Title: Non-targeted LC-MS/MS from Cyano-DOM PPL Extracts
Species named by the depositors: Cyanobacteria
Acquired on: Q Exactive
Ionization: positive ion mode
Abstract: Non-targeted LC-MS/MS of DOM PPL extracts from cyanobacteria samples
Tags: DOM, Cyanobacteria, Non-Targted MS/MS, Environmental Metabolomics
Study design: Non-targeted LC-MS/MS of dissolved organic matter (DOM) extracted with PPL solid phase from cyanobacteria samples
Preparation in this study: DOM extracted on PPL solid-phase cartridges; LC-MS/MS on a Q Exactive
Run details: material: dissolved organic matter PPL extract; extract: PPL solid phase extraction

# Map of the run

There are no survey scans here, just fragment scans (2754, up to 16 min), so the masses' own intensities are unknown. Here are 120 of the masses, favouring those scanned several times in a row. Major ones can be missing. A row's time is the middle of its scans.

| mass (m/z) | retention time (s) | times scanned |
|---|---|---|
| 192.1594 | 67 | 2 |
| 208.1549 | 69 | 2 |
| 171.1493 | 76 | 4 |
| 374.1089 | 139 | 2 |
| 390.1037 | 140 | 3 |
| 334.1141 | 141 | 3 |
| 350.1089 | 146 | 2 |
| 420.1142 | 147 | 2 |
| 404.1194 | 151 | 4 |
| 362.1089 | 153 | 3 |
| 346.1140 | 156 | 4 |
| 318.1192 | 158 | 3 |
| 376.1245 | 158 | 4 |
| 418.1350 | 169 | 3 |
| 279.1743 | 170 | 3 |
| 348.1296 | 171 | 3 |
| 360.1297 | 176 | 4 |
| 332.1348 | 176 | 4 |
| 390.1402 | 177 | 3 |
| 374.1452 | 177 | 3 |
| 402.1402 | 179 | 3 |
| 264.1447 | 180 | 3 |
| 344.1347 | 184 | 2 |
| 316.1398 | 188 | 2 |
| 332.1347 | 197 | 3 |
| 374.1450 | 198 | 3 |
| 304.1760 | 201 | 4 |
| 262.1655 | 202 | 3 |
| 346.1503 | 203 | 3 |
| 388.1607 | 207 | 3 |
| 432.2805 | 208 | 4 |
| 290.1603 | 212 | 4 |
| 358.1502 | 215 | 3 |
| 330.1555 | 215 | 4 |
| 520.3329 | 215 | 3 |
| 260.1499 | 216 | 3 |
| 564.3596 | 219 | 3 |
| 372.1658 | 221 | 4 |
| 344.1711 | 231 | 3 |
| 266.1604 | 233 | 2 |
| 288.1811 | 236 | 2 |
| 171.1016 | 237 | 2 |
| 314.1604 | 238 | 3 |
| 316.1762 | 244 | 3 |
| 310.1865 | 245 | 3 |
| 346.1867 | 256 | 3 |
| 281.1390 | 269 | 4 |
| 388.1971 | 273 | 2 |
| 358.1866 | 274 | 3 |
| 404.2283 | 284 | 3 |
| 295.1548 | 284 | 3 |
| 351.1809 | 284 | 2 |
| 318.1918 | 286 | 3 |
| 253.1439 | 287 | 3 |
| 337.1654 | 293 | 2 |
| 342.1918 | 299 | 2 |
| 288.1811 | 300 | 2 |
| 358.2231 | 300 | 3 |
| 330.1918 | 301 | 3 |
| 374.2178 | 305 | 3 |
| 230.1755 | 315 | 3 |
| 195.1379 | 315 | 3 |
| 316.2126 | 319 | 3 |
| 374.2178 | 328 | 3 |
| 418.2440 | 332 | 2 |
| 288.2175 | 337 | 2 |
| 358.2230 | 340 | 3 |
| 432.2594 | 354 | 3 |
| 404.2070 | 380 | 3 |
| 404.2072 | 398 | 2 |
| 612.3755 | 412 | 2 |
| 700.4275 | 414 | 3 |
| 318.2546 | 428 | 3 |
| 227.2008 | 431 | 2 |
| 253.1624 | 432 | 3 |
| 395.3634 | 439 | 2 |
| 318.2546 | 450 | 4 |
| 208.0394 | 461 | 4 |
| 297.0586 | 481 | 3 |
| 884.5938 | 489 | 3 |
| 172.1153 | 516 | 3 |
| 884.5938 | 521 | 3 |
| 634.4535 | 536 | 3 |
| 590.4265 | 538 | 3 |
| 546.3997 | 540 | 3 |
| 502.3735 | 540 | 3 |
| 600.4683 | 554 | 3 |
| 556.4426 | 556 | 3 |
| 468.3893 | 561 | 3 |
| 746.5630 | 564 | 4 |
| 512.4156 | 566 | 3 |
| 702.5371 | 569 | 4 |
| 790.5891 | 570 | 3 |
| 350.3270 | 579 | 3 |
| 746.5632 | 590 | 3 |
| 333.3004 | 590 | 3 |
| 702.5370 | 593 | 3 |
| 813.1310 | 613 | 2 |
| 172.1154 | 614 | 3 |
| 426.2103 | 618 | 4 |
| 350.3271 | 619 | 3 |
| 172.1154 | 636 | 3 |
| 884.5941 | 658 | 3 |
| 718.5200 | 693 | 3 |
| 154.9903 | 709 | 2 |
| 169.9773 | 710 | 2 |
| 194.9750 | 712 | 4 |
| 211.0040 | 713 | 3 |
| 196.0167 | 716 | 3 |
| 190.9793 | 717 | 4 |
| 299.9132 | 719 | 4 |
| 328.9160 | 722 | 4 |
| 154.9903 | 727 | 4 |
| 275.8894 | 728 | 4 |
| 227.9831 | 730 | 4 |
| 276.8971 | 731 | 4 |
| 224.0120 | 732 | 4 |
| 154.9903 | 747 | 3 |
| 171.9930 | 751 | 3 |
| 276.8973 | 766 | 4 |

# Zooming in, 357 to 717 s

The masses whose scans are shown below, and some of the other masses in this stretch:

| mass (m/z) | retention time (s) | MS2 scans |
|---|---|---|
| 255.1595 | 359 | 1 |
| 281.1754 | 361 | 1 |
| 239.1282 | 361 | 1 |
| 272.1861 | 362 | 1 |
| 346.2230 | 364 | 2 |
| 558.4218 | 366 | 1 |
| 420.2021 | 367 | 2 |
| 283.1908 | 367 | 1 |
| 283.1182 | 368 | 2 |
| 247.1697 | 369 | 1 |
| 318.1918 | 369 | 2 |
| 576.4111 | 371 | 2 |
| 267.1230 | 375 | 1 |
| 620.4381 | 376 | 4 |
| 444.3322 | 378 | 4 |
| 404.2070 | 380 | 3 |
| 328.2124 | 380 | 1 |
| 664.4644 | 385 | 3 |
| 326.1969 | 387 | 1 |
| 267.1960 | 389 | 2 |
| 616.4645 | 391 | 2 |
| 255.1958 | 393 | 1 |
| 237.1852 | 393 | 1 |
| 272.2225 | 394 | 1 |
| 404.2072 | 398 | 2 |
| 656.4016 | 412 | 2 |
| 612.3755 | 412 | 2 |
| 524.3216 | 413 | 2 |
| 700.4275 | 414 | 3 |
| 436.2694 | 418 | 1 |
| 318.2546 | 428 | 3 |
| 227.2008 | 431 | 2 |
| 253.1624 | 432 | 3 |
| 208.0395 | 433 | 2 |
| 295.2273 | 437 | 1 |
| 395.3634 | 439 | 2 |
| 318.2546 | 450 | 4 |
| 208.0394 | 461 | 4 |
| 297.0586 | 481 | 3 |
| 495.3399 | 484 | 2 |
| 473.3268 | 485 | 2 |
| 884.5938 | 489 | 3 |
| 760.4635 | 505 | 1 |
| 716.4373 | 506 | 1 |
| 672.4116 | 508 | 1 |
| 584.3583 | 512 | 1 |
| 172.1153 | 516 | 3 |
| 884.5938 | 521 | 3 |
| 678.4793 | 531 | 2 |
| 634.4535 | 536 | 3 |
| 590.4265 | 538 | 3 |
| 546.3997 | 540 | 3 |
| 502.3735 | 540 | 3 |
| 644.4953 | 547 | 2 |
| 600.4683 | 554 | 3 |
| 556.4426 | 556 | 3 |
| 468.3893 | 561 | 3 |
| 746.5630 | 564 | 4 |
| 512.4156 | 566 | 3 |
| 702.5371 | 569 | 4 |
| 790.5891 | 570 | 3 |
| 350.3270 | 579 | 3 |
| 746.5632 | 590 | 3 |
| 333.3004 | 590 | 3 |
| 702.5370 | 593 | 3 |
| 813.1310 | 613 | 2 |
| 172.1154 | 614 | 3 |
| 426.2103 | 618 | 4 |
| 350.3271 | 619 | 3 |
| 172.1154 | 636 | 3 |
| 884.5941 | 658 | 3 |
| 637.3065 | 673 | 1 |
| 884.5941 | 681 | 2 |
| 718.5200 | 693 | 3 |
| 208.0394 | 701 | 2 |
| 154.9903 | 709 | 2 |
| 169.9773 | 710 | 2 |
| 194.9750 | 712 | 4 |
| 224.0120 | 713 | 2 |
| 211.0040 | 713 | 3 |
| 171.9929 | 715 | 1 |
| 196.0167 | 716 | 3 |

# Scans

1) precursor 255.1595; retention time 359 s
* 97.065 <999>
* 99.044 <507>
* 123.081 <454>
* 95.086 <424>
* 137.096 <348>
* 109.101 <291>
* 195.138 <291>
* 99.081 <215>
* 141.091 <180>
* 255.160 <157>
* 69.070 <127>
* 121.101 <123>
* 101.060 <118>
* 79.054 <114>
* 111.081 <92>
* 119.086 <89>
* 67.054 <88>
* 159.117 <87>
The ion is C14H23O4+.
Fragment ions: 255.160 = precursor | 195.138 = C12H19O2+ loss of C2H4O2 | 159.117 = C12H15+ | 141.091 = C8H13O2+ | 137.096 = C9H13O+ | 123.081 = C8H11O+ | 121.101 = C9H13+ | 119.086 = C9H11+ | 111.081 = C7H11O+ | 109.101 = C8H13+ | 101.060 = C5H9O2+ | 99.081 = C6H11O+ | 99.044 = C5H7O2+ | 97.065 = C6H9O+ | 95.086 = C7H11+ | 79.054 = C6H7+ | 69.070 = C5H9+ | 67.054 = C5H7+

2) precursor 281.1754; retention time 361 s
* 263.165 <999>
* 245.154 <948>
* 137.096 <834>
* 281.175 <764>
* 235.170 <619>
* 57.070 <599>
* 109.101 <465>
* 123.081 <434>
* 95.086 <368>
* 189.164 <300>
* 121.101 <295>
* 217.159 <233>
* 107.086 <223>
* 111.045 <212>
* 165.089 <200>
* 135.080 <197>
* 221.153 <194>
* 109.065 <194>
The ion is C16H25O4+.
Fragment ions: 281.175 = precursor | 263.165 = C16H23O3+ loss of H2O | 245.154 = C16H21O2+ loss of 2 H2O | 235.170 = C15H23O2+ loss of CH2O2 | 221.153 = C14H21O2+ loss of C2H4O2 | 217.159 = C15H21O+ loss of CH2O2 + H2O | 189.164 = C14H21+ loss of C2H4O4 | 137.096 = C9H13O+ | 135.080 = C9H11O+ | 123.081 = C8H11O+ | 121.101 = C9H13+ | 111.045 = C6H7O2+ | 109.101 = C8H13+ | 109.065 = C7H9O+ | 107.086 = C8H11+ | 95.086 = C7H11+ | 57.070 = C4H9+

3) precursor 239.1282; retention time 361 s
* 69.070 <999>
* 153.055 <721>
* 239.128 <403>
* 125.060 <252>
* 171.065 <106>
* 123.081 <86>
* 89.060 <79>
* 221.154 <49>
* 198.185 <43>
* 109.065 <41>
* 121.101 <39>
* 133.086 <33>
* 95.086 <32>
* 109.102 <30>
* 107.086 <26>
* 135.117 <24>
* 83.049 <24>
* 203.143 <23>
Ion C13H19O4+, likely [M+H]+ of C13H18O4; structure open.
Fragment ions: 239.128 = precursor | 171.065 = C8H11O4+ loss of C5H8 | 153.055 = C8H9O3+ loss of C5H10O | 125.060 = C7H9O2+ | 123.081 = C8H11O+ | 109.065 = C7H9O+ | 89.060 = C4H9O2+ | 69.070 = C5H9+

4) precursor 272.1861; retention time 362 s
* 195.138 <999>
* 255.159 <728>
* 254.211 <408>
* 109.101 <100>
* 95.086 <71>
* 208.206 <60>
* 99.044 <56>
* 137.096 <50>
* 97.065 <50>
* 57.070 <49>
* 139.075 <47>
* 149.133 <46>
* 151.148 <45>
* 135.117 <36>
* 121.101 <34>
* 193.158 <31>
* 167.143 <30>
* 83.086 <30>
Ion C14H26NO4+, likely [M+NH4]+ of C14H22O4; structure open.
Fragment ions: 255.159 = C14H23O4+ loss of NH3 | 195.138 = C12H19O2+ loss of C2H7NO2 | 151.148 = C11H19+ | 149.133 = C11H17+ | 139.075 = C8H11O2+ | 137.096 = C9H13O+ | 109.101 = C8H13+ | 99.044 = C5H7O2+ | 97.065 = C6H9O+ | 95.086 = C7H11+ | 57.070 = C4H9+

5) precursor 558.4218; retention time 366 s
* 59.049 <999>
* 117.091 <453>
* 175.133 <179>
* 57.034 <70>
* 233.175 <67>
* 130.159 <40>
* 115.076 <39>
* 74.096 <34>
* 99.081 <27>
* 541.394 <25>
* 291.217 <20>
Best structure, with high confidence: PPG (9), CC(O)COC(C)COC(C)COC(C)COC(C)COC(C)COC(C)COC(C)COC(C)CO (C27H56O10, [M+NH4]+). Class: Organooxygen compounds.
Fragment ions: 233.175 = C12H25O4+ | 175.133 = C9H19O3+ | 117.091 = C6H13O2+ | 59.049 = C3H7O+ | 57.034 = C3H5O+
Candidates for C27H56O10 [M+NH4]+, with the chance of each: PPG (9), CC(O)COC(C)COC(C)COC(C)COC(C)COC(C)COC(C)COC(C)COC(C)CO, p=0.97 | other, p=0.03

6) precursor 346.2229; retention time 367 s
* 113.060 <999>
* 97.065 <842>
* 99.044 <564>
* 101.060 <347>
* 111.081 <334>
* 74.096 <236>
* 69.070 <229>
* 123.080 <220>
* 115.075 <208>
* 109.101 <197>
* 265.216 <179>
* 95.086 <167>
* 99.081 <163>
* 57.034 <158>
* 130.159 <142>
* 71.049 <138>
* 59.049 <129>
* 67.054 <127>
The ion is C17H32NO6+.
Fragment ions: 123.080 = C8H11O+ | 115.075 = C6H11O2+ | 113.060 = C6H9O2+ | 111.081 = C7H11O+ | 109.101 = C8H13+ | 101.060 = C5H9O2+ | 99.081 = C6H11O+ | 99.044 = C5H7O2+ | 97.065 = C6H9O+ | 95.086 = C7H11+ | 71.049 = C4H7O+ | 69.070 = C5H9+ | 67.054 = C5H7+ | 59.049 = C3H7O+ | 57.034 = C3H5O+

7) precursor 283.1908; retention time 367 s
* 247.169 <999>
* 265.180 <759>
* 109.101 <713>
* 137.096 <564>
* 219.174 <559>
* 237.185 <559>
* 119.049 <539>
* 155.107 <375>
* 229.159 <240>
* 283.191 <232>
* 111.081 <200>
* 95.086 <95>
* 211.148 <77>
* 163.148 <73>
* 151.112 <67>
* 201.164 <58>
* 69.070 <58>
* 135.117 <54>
The ion is C16H27O4+.
Fragment ions: 283.191 = precursor | 265.180 = C16H25O3+ loss of H2O | 247.169 = C16H23O2+ loss of 2 H2O | 237.185 = C15H25O2+ loss of CH2O2 | 229.159 = C16H21O+ loss of 3 H2O | 219.174 = C15H23O+ loss of CH2O2 + H2O | 211.148 = C16H19+ | 201.164 = C15H21+ | 163.148 = C12H19+ | 155.107 = C9H15O2+ | 151.112 = C10H15O+ | 137.096 = C9H13O+ | 135.117 = C10H15+ | 119.049 = C8H7O+ | 111.081 = C7H11O+ | 109.101 = C8H13+ | 95.086 = C7H11+ | 69.070 = C5H9+

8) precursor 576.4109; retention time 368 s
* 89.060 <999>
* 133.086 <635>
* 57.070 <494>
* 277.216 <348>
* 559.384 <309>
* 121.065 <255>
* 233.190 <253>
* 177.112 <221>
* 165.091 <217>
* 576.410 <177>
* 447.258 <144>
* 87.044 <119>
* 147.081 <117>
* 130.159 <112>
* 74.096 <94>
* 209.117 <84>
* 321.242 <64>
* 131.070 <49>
The ion is C30H58NO9+.
Fragment ions: 576.410 = precursor | 559.384 = C30H55O9+ loss of NH3 | 447.258 = C22H39O9+ | 277.216 = C18H29O2+ | 233.190 = C16H25O+ | 209.117 = C12H17O3+ | 177.112 = C8H17O4+ | 165.091 = C10H13O2+ | 147.081 = C10H11O+ | 133.086 = C6H13O3+ | 131.070 = C6H11O3+ | 121.065 = C8H9O+ | 89.060 = C4H9O2+ | 87.044 = C4H7O2+ | 57.070 = C4H9+

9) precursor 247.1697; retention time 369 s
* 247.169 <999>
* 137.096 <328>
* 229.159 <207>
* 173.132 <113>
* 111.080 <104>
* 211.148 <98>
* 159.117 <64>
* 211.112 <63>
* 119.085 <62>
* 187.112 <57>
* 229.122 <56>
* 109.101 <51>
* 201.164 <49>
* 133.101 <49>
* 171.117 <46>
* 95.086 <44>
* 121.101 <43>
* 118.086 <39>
The ion is C16H23O2+.
Fragment ions: 247.169 = precursor | 229.159 = C16H21O+ loss of H2O | 211.148 = C16H19+ loss of 2 H2O | 201.164 = C15H21+ loss of CH2O2 | 187.112 = C13H15O+ loss of C3H8O | 173.132 = C13H17+ loss of C3H6O2 | 171.117 = C13H15+ loss of C3H8O2 | 159.117 = C12H15+ loss of C4H8O2 | 137.096 = C9H13O+ | 133.101 = C10H13+ | 121.101 = C9H13+ | 119.085 = C9H11+ | 111.080 = C7H11O+ | 109.101 = C8H13+ | 95.086 = C7H11+

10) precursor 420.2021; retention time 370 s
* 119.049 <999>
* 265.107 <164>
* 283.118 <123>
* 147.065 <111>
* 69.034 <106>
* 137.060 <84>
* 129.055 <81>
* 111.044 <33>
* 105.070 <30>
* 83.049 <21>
Ion C22H30NO7+, likely [M+NH4]+ of C22H26O7; structure open. Class: Benzene and substituted derivatives.
Fragment ions: 283.118 = C14H19O6+ | 265.107 = C14H17O5+ | 147.065 = C6H11O4+ | 137.060 = C8H9O2+ | 129.055 = C6H9O3+ | 119.049 = C8H7O+ | 69.034 = C4H5O+

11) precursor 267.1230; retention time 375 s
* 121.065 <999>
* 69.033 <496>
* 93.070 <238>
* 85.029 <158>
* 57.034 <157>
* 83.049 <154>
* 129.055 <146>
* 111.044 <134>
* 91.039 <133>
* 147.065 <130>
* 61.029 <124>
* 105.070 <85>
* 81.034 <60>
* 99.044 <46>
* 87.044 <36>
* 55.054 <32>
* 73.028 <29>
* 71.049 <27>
The ion is C14H19O5+.
Fragment ions: 147.065 = C6H11O4+ | 129.055 = C6H9O3+ | 121.065 = C8H9O+ | 111.044 = C6H7O2+ | 105.070 = C8H9+ | 99.044 = C5H7O2+ | 93.070 = C7H9+ | 91.039 = C3H7O3+ | 85.029 = C4H5O2+ | 83.049 = C5H7O+ | 81.034 = C5H5O+ | 69.033 = C4H5O+ | 61.029 = C2H5O2+ | 57.034 = C3H5O+
Candidates for C14H20O6 [M+H-H2O]+, with the chance of each: Cc1ccc(C2OC(CO)C(O)C(C(O)CO)O2)cc1, p=0.06 | Cc1ccc(C2OCC(O)C(C(O)C(O)CO)O2)cc1, p=0.06 | other, p=0.88

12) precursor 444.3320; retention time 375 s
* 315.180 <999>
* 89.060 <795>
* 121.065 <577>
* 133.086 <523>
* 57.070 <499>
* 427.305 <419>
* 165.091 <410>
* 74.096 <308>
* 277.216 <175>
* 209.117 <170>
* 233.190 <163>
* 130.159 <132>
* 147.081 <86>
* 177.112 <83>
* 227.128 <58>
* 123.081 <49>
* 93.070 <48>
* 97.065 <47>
The ion is C24H46NO6+. Class: Benzene and substituted derivatives.
Fragment ions: 427.305 = C24H43O6+ loss of NH3 | 315.180 = C16H27O6+ | 233.190 = C16H25O+ | 227.128 = C12H19O4+ | 209.117 = C12H17O3+ | 165.091 = C10H13O2+ | 147.081 = C10H11O+ | 123.081 = C8H11O+ | 121.065 = C8H9O+ | 97.065 = C6H9O+ | 93.070 = C7H9+ | 57.070 = C4H9+

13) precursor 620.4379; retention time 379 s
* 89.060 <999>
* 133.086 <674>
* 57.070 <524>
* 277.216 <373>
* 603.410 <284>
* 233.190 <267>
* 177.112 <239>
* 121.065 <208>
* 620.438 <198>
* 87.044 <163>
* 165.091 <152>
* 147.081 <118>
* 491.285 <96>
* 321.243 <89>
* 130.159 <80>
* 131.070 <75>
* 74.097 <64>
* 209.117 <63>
The ion is C32H62NO10+.
Fragment ions: 620.438 = precursor | 603.410 = C32H59O10+ loss of NH3 | 491.285 = C24H43O10+ | 321.243 = C20H33O3+ | 277.216 = C18H29O2+ | 233.190 = C16H25O+ | 209.117 = C12H17O3+ | 177.112 = C8H17O4+ | 165.091 = C10H13O2+ | 147.081 = C10H11O+ | 133.086 = C6H13O3+ | 131.070 = C6H11O3+ | 121.065 = C8H9O+ | 89.060 = C4H9O2+ | 87.044 = C4H7O2+ | 57.070 = C4H9+

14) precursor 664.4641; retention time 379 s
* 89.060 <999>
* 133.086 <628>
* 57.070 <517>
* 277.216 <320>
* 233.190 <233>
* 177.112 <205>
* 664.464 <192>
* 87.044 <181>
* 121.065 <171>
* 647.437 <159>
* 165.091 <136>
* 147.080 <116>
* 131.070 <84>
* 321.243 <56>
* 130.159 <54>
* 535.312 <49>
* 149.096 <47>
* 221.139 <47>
The ion is C34H66NO11+. Class: Benzene and substituted derivatives.
Fragment ions: 664.464 = precursor | 647.437 = C34H63O11+ loss of NH3 | 535.312 = C26H47O11+ | 321.243 = C20H33O3+ | 277.216 = C18H29O2+ | 233.190 = C16H25O+ | 221.139 = C10H21O5+ | 177.112 = C8H17O4+ | 165.091 = C10H13O2+ | 149.096 = C10H13O+ | 147.080 = C10H11O+ | 133.086 = C6H13O3+ | 131.070 = C6H11O3+ | 121.065 = C8H9O+ | 89.060 = C4H9O2+ | 87.044 = C4H7O2+ | 57.070 = C4H9+

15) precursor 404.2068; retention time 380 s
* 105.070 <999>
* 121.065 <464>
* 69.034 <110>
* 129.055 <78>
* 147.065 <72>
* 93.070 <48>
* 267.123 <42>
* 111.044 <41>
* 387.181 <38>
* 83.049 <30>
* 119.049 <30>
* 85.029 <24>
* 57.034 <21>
Ion C22H30NO6+, likely [M+NH4]+ of C22H26O6; structure open.
Fragment ions: 267.123 = C14H19O5+ | 147.065 = C6H11O4+ | 129.055 = C6H9O3+ | 121.065 = C8H9O+ | 111.044 = C6H7O2+ | 105.070 = C8H9+ | 93.070 = C7H9+ | 69.034 = C4H5O+
Candidates for C22H26O6 [M+NH4]+, with the chance of each: Cc1ccc(C2OC3COC(c4ccc(C)cc4)OC3C(C(O)CO)O2)cc1, p=0.47 | Cc1ccc(C2OCC(C(O)C(O)C3COC(c4ccc(C)cc4)O3)O2)cc1, p=0.09 | Cc1ccccc1C1OC2COC(c3ccccc3C)OC2C(C(O)CO)O1, p=0.04 | Cc1ccc(C2OCC(C3OC(c4ccc(C)cc4)OC3C(O)CO)O2)cc1, p=0.03 | other, p=0.37

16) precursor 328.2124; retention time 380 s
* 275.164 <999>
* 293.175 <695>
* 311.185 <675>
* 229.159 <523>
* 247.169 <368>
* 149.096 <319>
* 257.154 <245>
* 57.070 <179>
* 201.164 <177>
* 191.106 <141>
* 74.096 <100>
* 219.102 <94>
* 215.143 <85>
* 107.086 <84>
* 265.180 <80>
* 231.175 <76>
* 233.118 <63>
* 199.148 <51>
The ion is C17H30NO5+.
Fragment ions: 311.185 = C17H27O5+ loss of NH3 | 293.175 = C17H25O4+ loss of H2O + NH3 | 275.164 = C17H23O3+ loss of 2 H2O + NH3 | 265.180 = C16H25O3+ loss of CH5NO2 | 257.154 = C17H21O2+ | 247.169 = C16H23O2+ | 233.118 = C14H17O3+ | 231.175 = C16H23O+ | 229.159 = C16H21O+ | 215.143 = C15H19O+ | 201.164 = C15H21+ | 199.148 = C15H19+ | 149.096 = C10H13O+ | 107.086 = C8H11+ | 57.070 = C4H9+

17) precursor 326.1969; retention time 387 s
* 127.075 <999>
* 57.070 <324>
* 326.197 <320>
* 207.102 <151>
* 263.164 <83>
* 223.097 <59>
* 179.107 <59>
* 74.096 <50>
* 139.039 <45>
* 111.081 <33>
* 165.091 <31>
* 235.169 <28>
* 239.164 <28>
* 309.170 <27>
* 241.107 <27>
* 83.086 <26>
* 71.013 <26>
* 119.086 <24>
Ion C17H28NO5+, likely [M+NH4]+ of C17H24O5; structure open.
Fragment ions: 326.197 = precursor | 263.164 = C16H23O3+ loss of CH5NO2 | 223.097 = C12H15O4+ | 207.102 = C12H15O3+ | 179.107 = C11H15O2+ | 139.039 = C7H7O3+ | 127.075 = C7H11O2+ | 57.070 = C4H9+

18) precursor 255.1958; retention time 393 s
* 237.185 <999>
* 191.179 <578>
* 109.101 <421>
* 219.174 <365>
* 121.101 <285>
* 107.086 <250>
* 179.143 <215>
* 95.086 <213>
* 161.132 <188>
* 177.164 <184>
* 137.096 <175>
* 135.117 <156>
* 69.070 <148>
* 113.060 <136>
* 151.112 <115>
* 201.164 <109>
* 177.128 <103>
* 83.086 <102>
The ion is C15H27O3+.
Fragment ions: 237.185 = C15H25O2+ loss of H2O | 219.174 = C15H23O+ loss of 2 H2O | 201.164 = C15H21+ loss of 3 H2O | 191.179 = C14H23+ loss of CH2O2 + H2O | 179.143 = C12H19O+ loss of C3H8O2 | 177.164 = C13H21+ loss of C2H6O3 | 177.128 = C12H17O+ | 161.132 = C12H17+ | 151.112 = C10H15O+ | 137.096 = C9H13O+ | 135.117 = C10H15+ | 121.101 = C9H13+ | 113.060 = C6H9O2+ | 109.101 = C8H13+ | 107.086 = C8H11+ | 95.086 = C7H11+ | 83.086 = C6H11+ | 69.070 = C5H9+

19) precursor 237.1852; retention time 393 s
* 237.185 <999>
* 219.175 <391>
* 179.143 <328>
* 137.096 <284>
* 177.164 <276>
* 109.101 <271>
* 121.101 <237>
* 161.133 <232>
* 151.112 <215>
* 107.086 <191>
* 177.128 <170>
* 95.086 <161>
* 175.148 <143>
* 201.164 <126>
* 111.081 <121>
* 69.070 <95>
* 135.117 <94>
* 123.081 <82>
The ion is C15H25O2+. Class: Prenol lipids.
Fragment ions: 237.185 = precursor | 219.175 = C15H23O+ loss of H2O | 201.164 = C15H21+ loss of 2 H2O | 179.143 = C12H19O+ loss of C3H6O | 177.164 = C13H21+ loss of C2H4O2 | 177.128 = C12H17O+ loss of C3H8O | 175.148 = C13H19+ loss of C2H6O2 | 161.133 = C12H17+ loss of C3H8O2 | 151.112 = C10H15O+ loss of C5H10O | 137.096 = C9H13O+ | 135.117 = C10H15+ | 123.081 = C8H11O+ | 121.101 = C9H13+ | 111.081 = C7H11O+ | 109.101 = C8H13+ | 107.086 = C8H11+ | 95.086 = C7H11+ | 69.070 = C5H9+

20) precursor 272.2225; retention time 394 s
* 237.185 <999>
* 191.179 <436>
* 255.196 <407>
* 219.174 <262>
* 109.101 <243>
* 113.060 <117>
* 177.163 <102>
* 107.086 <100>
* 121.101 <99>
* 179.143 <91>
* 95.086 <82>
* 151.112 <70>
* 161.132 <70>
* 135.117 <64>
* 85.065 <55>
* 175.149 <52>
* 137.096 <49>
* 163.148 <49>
Ion C15H30NO3+, likely [M+NH4]+ of C15H26O3; structure open.
Fragment ions: 255.196 = C15H27O3+ loss of NH3 | 237.185 = C15H25O2+ loss of H2O + NH3 | 219.174 = C15H23O+ loss of 2 H2O + NH3 | 191.179 = C14H23+ | 179.143 = C12H19O+ | 177.163 = C13H21+ | 175.149 = C13H19+ | 163.148 = C12H19+ | 161.132 = C12H17+ | 137.096 = C9H13O+ | 135.117 = C10H15+ | 121.101 = C9H13+ | 113.060 = C6H9O2+ | 109.101 = C8H13+ | 107.086 = C8H11+ | 95.086 = C7H11+ | 85.065 = C5H9O+

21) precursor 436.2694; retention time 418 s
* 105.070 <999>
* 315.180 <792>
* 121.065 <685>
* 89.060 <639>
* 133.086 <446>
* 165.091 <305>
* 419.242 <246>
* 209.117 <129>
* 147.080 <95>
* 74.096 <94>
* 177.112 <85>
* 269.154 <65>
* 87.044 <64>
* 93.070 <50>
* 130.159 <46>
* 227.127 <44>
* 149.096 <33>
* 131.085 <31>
Ion C24H38NO6+, likely [M+NH4]+ of C24H34O6; structure open.
Fragment ions: 419.242 = C24H35O6+ loss of NH3 | 315.180 = C16H27O6+ | 227.127 = C12H19O4+ | 209.117 = C12H17O3+ | 165.091 = C10H13O2+ | 147.080 = C10H11O+ | 121.065 = C8H9O+ | 105.070 = C8H9+ | 93.070 = C7H9+ | 87.044 = C4H7O2+
Candidates for C24H34O6 [M+NH4]+, with the chance of each: CC(c1ccccc1)c1ccc(OCCOCCOCCOCCOCCO)cc1 (in silico), p=0.10 | other, p=0.90

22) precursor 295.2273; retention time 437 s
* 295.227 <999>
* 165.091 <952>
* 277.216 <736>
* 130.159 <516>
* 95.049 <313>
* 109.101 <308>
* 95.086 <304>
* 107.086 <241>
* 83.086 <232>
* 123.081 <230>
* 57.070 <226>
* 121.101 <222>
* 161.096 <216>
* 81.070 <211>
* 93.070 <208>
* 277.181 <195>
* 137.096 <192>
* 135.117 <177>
Ion C18H31O3+, likely [M+H]+ of C18H30O3; structure open.
Fragment ions: 295.227 = precursor | 277.216 = C18H29O2+ loss of H2O | 165.091 = C10H13O2+ | 161.096 = C11H13O+ | 137.096 = C9H13O+ | 135.117 = C10H15+ | 123.081 = C8H11O+ | 121.101 = C9H13+ | 109.101 = C8H13+ | 107.086 = C8H11+ | 95.086 = C7H11+ | 95.049 = C6H7O+ | 93.070 = C7H9+ | 83.086 = C6H11+ | 81.070 = C6H9+ | 57.070 = C4H9+
Candidates for C18H30O3 [M+H]+, with the chance of each: 8-(5-hexylfuran-2-yl)octanoic acid, CCCCCCc1ccc(CCCCCCCC(=O)O)o1, p=0.12 | other, p=0.88

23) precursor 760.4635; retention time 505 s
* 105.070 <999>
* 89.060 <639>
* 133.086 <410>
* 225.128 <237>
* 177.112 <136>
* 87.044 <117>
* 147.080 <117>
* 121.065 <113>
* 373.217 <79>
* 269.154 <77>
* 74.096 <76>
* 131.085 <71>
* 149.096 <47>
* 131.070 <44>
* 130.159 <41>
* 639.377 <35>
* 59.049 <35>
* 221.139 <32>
Small ions: 131.085 C10H11+, 105.070 C8H9+, 89.060 C4H9O2+, 87.044 C4H7O2+, 74.096 C4H12N+.

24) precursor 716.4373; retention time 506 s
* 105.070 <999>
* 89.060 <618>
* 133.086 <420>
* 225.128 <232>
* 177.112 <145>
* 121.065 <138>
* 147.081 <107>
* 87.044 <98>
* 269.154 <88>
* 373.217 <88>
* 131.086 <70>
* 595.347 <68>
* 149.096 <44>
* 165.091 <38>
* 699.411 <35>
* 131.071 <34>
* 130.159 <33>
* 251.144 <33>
Best ion formula, uncertain: C40H62NO10+.
Fragment ions: 595.347 = C32H51O10+ | 373.217 = C26H29O2+ | 269.154 = C18H21O2+ | 225.128 = C16H17O+ | 149.096 = C10H13O+ | 147.081 = C10H11O+ | 131.086 = C10H11+ | 121.065 = C8H9O+ | 105.070 = C8H9+ | 87.044 = C4H7O2+

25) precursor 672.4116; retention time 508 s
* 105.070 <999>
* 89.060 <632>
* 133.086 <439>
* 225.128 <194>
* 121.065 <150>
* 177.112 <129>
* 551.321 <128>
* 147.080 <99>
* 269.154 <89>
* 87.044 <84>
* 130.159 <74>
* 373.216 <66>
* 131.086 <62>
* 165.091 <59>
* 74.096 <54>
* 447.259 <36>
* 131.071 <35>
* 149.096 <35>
Small ions: 131.086 C10H11+, 130.159 C8H20N+, 105.070 C8H9+, 89.060 C4H9O2+, 87.044 C4H7O2+, 74.096 C4H12N+. Formula candidates: C38H58NO9+ 0.33.

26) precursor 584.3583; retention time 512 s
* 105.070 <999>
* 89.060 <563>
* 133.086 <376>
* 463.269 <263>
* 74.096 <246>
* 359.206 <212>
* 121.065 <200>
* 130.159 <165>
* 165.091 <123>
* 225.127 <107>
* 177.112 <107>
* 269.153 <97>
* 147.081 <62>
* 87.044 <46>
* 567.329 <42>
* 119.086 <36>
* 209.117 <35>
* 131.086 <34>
Formula candidates: C34H50NO7+ 0.53. Assuming C34H50NO7+: fragments: 567.329 C34H47O7+, 463.269 C26H39O7+, 359.206 C18H31O7+, 269.153 C18H21O2+, 225.127 C16H17O+, 165.091 C10H13O2+, 147.081 C10H11O+, 121.065 C8H9O+, 105.070 C8H9+, 87.044 C4H7O2+.

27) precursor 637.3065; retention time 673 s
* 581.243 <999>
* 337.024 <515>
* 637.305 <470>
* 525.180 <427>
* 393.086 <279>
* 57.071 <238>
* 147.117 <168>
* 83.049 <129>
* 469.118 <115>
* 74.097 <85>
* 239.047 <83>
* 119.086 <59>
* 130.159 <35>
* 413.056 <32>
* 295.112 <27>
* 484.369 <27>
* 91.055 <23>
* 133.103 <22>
Best ion formula, uncertain: C33H51O8P2+. Class: Organic phosphoric acids and derivatives.
Fragment ions: 637.305 = precursor | 581.243 = C29H43O8P2+ loss of C4H8 | 525.180 = C25H35O8P2+ | 469.118 = C21H27O8P2+ | 393.086 = C15H23O8P2+ | 239.047 = C11H12O4P+ | 147.117 = C11H15+ | 119.086 = C9H11+ | 83.049 = C5H7O+ | 57.071 = C4H9+

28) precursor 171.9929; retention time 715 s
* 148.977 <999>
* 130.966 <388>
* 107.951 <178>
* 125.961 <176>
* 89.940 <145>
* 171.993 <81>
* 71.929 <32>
Likely inorganic or metal-containing ion.

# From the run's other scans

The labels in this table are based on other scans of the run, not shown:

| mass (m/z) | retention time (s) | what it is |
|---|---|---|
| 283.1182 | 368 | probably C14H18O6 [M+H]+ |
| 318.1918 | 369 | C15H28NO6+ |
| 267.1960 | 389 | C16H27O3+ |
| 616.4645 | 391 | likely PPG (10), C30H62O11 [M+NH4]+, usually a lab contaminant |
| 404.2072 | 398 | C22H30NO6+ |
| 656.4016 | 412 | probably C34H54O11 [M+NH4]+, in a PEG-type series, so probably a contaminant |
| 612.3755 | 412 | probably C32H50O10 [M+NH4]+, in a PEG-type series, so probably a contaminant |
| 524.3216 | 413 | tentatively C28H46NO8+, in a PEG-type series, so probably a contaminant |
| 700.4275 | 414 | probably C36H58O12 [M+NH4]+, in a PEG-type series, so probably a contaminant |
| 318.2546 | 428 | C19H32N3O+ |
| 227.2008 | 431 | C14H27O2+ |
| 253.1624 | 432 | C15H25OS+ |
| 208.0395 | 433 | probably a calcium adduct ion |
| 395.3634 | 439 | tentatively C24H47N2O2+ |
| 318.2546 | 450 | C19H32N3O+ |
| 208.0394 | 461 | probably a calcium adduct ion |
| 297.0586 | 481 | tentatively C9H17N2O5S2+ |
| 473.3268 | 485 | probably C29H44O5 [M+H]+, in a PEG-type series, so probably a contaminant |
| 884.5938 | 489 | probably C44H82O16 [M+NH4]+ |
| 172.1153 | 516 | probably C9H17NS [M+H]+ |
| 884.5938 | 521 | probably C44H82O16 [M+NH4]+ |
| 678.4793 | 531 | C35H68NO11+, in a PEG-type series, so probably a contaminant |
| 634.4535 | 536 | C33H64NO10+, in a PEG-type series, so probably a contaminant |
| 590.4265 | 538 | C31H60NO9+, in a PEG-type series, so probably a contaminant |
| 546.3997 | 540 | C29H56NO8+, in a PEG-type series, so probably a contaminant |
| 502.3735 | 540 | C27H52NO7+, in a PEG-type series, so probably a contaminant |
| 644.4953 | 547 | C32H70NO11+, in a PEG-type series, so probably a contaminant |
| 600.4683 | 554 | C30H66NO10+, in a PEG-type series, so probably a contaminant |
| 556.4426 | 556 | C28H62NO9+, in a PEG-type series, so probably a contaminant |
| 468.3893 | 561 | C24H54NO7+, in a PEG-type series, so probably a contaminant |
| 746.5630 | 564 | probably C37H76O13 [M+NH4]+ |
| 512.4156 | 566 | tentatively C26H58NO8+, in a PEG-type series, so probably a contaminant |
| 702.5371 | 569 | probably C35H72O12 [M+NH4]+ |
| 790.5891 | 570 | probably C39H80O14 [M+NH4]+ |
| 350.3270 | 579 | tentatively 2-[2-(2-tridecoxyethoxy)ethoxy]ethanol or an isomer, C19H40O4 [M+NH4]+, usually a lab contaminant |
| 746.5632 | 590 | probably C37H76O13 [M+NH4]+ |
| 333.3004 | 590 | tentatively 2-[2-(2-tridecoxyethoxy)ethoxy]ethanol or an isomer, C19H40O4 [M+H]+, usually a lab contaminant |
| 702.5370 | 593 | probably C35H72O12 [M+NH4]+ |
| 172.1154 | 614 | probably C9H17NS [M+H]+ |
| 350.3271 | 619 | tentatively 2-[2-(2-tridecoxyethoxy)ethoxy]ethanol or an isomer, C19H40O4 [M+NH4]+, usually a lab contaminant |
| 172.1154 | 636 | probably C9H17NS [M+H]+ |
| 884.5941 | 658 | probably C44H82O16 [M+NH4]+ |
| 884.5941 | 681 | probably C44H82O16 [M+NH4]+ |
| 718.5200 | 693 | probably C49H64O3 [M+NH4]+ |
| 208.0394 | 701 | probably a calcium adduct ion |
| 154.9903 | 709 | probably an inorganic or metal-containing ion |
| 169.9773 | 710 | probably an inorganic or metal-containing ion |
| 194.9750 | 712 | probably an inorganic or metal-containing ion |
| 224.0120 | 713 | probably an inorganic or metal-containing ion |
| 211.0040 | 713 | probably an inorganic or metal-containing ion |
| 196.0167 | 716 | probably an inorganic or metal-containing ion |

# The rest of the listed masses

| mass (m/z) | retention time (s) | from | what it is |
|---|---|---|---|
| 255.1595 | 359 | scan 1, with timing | probably [M+H]+ of the molecule that gives 272.1861 (C14H22O4) |
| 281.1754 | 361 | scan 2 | C16H25O4+ |
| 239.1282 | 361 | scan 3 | probably C13H18O4 [M+H]+ |
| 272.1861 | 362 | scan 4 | probably C14H22O4 [M+NH4]+ |
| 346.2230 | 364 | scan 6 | C17H32NO6+ |
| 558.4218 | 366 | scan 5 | PPG (9), C27H56O10 [M+NH4]+, usually a lab contaminant |
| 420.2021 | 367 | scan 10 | probably C22H26O7 [M+NH4]+ |
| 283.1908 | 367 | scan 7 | C16H27O4+ |
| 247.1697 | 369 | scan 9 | C16H23O2+ |
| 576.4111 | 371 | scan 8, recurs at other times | C30H58NO9+ (perhaps background, or a peak's tail) |
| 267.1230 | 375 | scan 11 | C14H19O5+ |
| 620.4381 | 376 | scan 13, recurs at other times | C32H62NO10+ (perhaps background, or a peak's tail) |
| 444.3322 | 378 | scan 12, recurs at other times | C24H46NO6+ (perhaps background, or a peak's tail) |
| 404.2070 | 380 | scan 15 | probably C22H26O6 [M+NH4]+ |
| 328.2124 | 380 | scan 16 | C17H30NO5+ |
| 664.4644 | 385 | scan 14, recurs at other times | C34H66NO11+ (perhaps background, or a peak's tail) |
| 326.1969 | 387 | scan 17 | probably C17H24O5 [M+NH4]+ |
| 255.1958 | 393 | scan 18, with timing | probably [M+H]+ of the molecule that gives 272.2225 (C15H26O3) |
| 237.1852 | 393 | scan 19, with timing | probably [M+H-H2O]+ of the molecule that gives 272.2225 (C15H26O3) |
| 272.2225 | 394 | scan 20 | probably C15H26O3 [M+NH4]+ |
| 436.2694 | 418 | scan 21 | probably C24H34O6 [M+NH4]+, in a PEG-type series, so probably a contaminant |
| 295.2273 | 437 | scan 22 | probably C18H30O3 [M+H]+ |
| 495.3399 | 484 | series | likely a PEG-type polymer or detergent, one of a series 44.026 Da apart in neutral mass |
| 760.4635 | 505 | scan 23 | unknown |
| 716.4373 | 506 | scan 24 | tentatively C40H62NO10+ |
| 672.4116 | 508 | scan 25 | unknown |
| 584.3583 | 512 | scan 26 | unknown |
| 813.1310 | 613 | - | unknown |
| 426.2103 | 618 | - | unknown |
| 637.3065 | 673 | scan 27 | tentatively C33H51O8P2+ |
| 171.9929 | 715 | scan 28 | probably an inorganic or metal-containing ion |

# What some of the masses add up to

- At 362 s, 2 masses probably come from one molecule, C14H22O4: 272.1861 [M+NH4]+ and 255.1595 [M+H]+.
- At 394 s, 3 masses probably come from one molecule, C15H26O3: 272.2225 [M+NH4]+, 255.1958 [M+H]+ and 237.1852 [M+H-H2O]+.